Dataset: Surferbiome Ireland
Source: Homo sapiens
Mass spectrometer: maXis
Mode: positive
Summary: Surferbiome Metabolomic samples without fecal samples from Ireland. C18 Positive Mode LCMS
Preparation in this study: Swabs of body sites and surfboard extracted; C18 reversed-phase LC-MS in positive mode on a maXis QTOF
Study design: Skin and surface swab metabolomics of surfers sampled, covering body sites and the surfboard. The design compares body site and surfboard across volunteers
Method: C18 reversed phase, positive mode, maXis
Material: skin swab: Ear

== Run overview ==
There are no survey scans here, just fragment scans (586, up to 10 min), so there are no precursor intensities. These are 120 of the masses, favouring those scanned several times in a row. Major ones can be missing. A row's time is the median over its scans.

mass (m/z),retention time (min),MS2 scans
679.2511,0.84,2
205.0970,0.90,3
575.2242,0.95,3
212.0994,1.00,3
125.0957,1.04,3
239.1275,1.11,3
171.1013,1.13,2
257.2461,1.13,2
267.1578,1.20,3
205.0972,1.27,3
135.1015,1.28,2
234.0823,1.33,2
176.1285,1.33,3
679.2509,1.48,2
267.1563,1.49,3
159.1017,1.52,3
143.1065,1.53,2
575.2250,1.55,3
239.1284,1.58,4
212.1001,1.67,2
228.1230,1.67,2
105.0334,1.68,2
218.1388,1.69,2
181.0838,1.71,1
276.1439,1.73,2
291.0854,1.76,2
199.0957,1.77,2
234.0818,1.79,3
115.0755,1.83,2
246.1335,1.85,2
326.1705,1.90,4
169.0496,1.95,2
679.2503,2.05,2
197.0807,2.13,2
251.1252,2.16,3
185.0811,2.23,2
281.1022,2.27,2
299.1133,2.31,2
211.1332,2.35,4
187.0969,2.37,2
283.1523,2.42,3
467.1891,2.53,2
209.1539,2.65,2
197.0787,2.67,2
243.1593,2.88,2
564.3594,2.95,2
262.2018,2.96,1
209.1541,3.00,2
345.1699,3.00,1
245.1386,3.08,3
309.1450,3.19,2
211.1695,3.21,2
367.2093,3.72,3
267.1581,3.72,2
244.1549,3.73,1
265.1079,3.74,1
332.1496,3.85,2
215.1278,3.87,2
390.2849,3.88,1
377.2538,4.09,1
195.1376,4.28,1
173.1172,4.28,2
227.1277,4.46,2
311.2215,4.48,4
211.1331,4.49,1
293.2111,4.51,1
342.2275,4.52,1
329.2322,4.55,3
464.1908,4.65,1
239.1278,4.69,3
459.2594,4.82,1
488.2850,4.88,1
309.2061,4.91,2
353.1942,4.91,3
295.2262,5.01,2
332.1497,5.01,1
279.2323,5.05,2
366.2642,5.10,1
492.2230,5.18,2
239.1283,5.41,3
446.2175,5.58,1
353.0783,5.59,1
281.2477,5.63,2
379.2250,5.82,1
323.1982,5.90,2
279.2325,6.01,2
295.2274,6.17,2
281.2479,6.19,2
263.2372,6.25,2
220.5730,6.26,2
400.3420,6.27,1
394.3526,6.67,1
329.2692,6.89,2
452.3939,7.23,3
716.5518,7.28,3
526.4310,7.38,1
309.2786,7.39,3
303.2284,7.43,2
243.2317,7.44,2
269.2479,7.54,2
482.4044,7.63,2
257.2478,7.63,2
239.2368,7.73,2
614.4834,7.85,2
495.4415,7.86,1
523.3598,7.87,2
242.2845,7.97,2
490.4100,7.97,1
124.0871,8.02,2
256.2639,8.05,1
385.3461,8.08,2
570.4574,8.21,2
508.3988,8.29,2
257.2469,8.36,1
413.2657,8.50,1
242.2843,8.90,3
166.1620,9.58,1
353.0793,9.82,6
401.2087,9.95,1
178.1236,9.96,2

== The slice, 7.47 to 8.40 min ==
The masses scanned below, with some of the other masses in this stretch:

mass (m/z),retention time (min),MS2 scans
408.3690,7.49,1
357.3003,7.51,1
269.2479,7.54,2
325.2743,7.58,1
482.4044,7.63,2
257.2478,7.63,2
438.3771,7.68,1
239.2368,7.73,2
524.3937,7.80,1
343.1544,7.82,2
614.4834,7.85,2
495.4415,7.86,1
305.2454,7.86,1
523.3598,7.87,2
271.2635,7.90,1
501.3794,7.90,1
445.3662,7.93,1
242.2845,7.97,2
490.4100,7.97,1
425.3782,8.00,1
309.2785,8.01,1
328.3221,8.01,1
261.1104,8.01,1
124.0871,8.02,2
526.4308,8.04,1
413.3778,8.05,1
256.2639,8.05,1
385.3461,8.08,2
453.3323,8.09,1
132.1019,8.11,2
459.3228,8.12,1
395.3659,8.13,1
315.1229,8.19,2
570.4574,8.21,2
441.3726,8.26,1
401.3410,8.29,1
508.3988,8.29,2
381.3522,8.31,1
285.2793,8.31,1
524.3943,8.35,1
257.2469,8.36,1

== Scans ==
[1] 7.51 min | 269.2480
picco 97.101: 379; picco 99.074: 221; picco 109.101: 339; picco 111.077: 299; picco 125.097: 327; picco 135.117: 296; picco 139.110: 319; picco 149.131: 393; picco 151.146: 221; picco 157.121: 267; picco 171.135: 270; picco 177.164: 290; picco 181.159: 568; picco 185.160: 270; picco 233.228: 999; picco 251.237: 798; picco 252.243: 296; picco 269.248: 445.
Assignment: Composition C17H33O2+; not identified further. This scan alone may not settle the call.

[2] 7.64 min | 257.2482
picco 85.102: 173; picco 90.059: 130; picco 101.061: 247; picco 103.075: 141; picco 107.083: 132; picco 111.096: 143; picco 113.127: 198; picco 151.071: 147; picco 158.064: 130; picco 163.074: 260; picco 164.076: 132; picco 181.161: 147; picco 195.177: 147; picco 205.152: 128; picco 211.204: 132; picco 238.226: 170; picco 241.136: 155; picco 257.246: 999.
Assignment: Tentative composition C16H33O2+. Much of the strong signal is not assigned to this ion.

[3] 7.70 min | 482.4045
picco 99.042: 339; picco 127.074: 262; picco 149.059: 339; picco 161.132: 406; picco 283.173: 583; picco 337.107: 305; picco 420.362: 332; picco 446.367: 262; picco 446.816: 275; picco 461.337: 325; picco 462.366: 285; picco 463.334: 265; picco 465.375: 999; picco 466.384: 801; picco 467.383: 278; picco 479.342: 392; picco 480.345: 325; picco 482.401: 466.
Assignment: Tentative composition C25H56NO7+. This spectrum alone may not be enough to confirm it.

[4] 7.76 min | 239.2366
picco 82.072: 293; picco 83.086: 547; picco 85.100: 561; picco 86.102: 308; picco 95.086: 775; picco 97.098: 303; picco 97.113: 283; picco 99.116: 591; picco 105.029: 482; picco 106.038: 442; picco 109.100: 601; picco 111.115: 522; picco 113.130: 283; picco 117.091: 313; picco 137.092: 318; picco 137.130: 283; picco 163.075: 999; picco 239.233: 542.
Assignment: Low-mass fragments fit 99.116 C7H15+, 95.086 C7H11+, 85.100 C6H13+, 83.086 C6H11+.

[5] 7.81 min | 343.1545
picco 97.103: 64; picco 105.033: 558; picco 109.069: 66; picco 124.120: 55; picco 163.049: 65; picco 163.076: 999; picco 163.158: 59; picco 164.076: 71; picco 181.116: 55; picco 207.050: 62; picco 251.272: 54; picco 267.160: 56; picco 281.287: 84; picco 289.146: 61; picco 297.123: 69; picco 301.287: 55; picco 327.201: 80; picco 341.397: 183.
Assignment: [M+H]+ of C20H22O5; a weak lead is Di(propylene glycol) dibenzoate, CC(COCC(C)OC(=O)c1ccccc1)OC(=O)c1ccccc1 or something close to it.
Possible structures for C20H22O5 [M+H]+ (probability): Di(propylene glycol) dibenzoate, CC(COCC(C)OC(=O)c1ccccc1)OC(=O)c1ccccc1: 43% | 2-(2-benzoyloxypropoxy)propyl benzoate, CC(COC(=O)c1ccccc1)OCC(C)OC(=O)c1ccccc1: 22% | 3-(3-benzoyloxypropoxy)propyl benzoate, O=C(OCCCOCCCOC(=O)c1ccccc1)c1ccccc1: 10% | other: 25%

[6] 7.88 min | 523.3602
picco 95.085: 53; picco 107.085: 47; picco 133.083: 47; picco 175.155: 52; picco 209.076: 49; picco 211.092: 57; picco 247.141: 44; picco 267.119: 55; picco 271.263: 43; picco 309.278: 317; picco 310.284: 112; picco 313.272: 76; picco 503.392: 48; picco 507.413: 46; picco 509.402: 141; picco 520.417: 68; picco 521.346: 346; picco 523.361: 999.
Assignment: Tentative composition C28H52NaO7+. Another ion of the same compound would help confirm this.

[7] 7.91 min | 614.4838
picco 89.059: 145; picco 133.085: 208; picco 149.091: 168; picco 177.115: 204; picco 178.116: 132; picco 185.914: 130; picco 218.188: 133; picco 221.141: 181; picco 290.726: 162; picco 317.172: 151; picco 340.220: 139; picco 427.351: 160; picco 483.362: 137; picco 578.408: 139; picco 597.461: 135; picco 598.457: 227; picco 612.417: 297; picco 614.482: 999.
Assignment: Tentative composition C31H68NO10+.

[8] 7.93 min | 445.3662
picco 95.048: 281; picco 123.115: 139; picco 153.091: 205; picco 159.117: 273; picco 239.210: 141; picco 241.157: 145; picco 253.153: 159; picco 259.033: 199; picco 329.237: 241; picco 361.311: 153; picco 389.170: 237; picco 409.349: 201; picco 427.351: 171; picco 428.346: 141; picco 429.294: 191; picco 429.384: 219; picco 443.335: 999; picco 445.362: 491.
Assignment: Tentative composition C29H49O3+. This scan alone may not settle the call. Much of the strong signal is not assigned to this ion.

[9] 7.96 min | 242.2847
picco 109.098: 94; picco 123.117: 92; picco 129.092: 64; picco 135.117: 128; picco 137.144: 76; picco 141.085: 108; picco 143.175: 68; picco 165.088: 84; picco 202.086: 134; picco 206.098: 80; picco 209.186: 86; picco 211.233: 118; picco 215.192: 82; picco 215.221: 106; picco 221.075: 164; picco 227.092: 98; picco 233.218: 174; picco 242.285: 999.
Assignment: Tentative composition C16H36N+.

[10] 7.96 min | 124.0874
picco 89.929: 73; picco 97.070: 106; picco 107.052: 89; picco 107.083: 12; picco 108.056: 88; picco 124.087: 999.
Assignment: Ion C6H10N3+, likely [M+H]+ of C6H9N3; structure open.

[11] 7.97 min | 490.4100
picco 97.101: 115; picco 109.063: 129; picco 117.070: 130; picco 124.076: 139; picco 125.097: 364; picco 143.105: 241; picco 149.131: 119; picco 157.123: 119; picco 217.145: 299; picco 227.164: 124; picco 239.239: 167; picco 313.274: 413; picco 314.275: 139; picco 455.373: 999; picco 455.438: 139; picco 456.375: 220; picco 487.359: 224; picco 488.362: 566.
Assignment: Composition C27H56NO6+; not identified further. Class: Glycerolipids. This scan alone may not settle the call.

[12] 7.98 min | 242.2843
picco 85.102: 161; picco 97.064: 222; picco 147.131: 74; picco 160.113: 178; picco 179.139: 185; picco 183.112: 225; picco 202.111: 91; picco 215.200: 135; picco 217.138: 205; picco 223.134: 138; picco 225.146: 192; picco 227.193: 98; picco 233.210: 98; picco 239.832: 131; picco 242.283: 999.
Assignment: Tentative composition C16H36N+. Much of the strong signal is not assigned to this ion.

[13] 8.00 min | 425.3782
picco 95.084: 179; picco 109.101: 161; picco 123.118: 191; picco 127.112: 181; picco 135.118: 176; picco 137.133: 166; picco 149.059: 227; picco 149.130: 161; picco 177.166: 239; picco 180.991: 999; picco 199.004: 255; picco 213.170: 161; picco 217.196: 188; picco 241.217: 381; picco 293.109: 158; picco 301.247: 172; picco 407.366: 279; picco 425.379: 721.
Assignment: Tentative composition C30H49O+. Much of the strong signal is not assigned to this ion.

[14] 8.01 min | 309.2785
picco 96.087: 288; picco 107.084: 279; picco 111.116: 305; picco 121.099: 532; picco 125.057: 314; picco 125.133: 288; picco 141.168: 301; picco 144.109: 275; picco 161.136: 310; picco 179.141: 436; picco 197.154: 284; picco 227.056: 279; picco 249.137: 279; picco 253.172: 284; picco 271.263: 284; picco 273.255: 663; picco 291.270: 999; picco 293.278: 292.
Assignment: Composition C20H37O2+; not identified further.

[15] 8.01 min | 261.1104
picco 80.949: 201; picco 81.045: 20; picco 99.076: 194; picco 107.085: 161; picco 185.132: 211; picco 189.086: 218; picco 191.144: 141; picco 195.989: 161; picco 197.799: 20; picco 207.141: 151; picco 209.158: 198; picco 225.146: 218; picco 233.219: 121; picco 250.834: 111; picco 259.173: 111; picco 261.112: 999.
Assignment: Low-mass fragments fit 107.085 C8H11+, 81.045 C4H5N2+.

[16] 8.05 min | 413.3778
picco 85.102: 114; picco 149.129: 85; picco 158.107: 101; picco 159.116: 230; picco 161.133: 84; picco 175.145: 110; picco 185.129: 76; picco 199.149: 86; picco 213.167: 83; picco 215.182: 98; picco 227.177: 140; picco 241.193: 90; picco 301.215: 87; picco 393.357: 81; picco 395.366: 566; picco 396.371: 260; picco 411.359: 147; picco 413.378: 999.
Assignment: Composition C29H49O+; not identified further. This scan alone may not settle the call.

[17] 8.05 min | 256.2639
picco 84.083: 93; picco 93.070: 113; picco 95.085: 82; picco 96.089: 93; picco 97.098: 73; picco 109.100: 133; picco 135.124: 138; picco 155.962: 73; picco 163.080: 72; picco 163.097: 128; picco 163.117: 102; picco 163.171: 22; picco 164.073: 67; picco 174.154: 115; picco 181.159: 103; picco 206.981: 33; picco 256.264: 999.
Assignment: Tentative composition C16H34NO+.

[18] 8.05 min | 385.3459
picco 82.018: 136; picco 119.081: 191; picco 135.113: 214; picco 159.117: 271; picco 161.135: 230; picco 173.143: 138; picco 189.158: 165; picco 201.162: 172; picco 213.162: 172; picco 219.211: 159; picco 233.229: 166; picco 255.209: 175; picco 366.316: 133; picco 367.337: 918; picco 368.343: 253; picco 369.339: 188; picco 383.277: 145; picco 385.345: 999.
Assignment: Composition C27H45O+; not identified further.

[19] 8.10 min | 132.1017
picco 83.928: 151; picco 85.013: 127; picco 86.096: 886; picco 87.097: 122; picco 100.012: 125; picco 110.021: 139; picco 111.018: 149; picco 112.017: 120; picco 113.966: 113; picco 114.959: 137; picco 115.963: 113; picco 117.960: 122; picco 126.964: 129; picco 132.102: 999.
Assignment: Ion C6H14NO2+, likely [M+H]+ of C6H13NO2; structure open.

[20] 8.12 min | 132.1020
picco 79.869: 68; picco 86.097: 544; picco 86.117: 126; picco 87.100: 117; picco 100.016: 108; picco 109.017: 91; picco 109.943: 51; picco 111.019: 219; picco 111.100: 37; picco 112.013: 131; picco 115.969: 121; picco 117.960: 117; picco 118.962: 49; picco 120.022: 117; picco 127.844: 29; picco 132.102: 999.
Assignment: [M+H]+ of C6H13NO2; a weak lead is Leucine, CC(C)CC(N)C(=O)O or something close to it.

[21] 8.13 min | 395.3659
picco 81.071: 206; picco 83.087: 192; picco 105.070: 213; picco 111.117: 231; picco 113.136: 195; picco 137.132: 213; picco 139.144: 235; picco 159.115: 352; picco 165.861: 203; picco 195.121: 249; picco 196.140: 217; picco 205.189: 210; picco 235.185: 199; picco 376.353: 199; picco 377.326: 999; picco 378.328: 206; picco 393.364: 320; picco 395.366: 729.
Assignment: Tentative composition C27H48Na+. Much of the strong signal is not assigned to this ion.

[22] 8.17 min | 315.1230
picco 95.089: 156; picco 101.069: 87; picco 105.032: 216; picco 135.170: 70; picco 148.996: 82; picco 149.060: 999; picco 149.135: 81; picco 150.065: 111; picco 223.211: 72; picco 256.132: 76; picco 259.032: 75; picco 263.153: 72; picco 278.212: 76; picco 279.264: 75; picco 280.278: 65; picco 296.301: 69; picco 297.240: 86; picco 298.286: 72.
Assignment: Ion C18H19O5+, likely [M+H]+ of C18H18O5; structure open.
Possible structures for C18H18O5 [M+H]+ (probability): Diethylene glycol dibenzoate, O=C(OCCOCCOC(=O)c1ccccc1)c1ccccc1: 40% | other: 60%

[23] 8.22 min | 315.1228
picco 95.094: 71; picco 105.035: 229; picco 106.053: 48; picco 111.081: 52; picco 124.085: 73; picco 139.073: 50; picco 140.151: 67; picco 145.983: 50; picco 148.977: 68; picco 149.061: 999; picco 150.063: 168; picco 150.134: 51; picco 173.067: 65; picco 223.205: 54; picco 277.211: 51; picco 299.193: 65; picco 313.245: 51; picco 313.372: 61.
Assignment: Ion C18H19O5+, likely [M+H]+ of C18H18O5; structure open. This scan alone may not settle the call.
Possible structures for C18H18O5 [M+H]+ (probability): Diethylene glycol dibenzoate, O=C(OCCOCCOC(=O)c1ccccc1)c1ccccc1: 35% | other: 65%

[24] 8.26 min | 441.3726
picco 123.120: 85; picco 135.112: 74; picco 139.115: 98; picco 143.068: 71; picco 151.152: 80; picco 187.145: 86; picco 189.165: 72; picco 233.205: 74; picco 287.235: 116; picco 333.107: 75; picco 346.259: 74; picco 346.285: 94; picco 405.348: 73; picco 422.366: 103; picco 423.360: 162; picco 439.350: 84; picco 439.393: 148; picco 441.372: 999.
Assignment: Tentative composition C30H49O2+.

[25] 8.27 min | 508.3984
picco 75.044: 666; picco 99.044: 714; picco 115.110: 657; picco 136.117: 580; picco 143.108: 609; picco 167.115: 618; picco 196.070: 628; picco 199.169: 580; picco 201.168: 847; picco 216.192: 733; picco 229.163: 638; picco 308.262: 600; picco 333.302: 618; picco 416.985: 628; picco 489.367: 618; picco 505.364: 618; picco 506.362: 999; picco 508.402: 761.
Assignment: Tentative composition C30H54NO5+. This scan alone may not settle the call. Much of the strong signal is not assigned to this ion.

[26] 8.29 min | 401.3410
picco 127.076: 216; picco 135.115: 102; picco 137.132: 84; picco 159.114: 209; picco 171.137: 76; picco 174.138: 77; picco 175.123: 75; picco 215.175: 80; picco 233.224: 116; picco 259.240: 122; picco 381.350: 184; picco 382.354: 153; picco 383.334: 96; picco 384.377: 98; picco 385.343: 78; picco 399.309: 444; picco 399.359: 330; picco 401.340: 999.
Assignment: Tentative composition C27H45O2+.

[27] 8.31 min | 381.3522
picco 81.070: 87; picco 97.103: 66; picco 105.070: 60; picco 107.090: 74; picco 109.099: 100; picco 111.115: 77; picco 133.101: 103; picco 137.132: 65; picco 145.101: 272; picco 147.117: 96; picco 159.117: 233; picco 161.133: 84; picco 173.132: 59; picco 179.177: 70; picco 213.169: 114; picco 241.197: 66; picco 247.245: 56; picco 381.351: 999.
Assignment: Tentative composition C28H45+.

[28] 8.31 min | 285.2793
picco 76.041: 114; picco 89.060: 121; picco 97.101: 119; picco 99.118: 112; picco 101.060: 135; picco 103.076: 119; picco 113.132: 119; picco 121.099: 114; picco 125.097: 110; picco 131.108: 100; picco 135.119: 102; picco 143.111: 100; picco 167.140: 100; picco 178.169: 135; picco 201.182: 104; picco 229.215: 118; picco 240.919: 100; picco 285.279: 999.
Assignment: Tentative composition C18H37O2+.

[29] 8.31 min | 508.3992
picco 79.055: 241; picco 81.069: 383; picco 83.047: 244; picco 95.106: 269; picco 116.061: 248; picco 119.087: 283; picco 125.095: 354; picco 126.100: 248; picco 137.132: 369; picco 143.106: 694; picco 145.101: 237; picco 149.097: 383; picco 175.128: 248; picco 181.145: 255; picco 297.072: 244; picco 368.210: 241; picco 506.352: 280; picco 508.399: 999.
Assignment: Tentative composition C30H54NO5+.

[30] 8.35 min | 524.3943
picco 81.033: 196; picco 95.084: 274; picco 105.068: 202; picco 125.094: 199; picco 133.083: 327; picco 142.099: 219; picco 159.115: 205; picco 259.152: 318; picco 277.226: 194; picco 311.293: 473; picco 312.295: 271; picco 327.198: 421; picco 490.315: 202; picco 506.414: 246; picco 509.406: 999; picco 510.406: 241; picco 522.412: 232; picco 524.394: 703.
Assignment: No confident match or formula.

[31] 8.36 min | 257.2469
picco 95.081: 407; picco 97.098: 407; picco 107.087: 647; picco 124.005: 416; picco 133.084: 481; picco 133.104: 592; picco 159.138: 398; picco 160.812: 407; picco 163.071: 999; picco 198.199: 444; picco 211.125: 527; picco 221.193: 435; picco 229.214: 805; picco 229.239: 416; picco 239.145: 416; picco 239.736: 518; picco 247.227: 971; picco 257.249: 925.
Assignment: Tentative composition C16H33O2+. This scan alone may not settle the call. Much of the strong signal is not assigned to this ion.

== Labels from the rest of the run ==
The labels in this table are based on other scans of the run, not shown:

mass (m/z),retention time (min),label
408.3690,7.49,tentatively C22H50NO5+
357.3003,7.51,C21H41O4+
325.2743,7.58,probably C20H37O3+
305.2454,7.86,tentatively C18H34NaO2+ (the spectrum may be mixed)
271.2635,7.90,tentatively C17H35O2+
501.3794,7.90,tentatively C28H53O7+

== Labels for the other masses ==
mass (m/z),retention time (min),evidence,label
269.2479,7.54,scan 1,probably C17H33O2+
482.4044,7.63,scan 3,tentatively C25H56NO7+
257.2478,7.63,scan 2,tentatively C16H33O2+ (the spectrum may be mixed)
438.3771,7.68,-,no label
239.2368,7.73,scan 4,no label
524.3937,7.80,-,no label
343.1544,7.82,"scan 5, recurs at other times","tentatively Di(propylene glycol) dibenzoate or an isomer, C20H22O5 [M+H]+, usually a lab contaminant (perhaps background, or a peak's tail)"
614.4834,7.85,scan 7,tentatively C31H68NO10+
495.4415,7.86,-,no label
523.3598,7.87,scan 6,tentatively C28H52NaO7+
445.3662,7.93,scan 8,tentatively C29H49O3+ (the spectrum may be mixed)
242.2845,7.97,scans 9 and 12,tentatively C16H36N+
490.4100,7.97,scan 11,probably C27H56NO6+
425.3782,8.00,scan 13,tentatively C30H49O+ (the spectrum may be mixed)
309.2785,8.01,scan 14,probably C20H37O2+
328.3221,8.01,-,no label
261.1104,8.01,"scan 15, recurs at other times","no label (perhaps background, or a peak's tail)"
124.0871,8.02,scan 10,probably C6H9N3 [M+H]+
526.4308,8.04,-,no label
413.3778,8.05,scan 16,probably C29H49O+
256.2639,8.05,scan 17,tentatively C16H34NO+
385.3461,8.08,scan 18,probably C27H45O+
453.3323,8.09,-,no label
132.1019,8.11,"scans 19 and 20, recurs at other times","tentatively Leucine or an isomer, C6H13NO2 [M+H]+ (perhaps background, or a peak's tail)"
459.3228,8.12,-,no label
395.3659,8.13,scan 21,tentatively C27H48Na+ (the spectrum may be mixed)
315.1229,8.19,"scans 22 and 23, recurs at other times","probably C18H18O5 [M+H]+ (perhaps background, or a peak's tail)"
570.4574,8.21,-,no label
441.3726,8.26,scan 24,tentatively C30H49O2+
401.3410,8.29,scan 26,tentatively C27H45O2+
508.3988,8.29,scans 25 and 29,tentatively C30H54NO5+ (the spectrum may be mixed)
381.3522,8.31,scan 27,tentatively C28H45+
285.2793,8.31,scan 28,tentatively C18H37O2+
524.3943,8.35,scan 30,no label
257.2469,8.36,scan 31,tentatively C16H33O2+ (the spectrum may be mixed)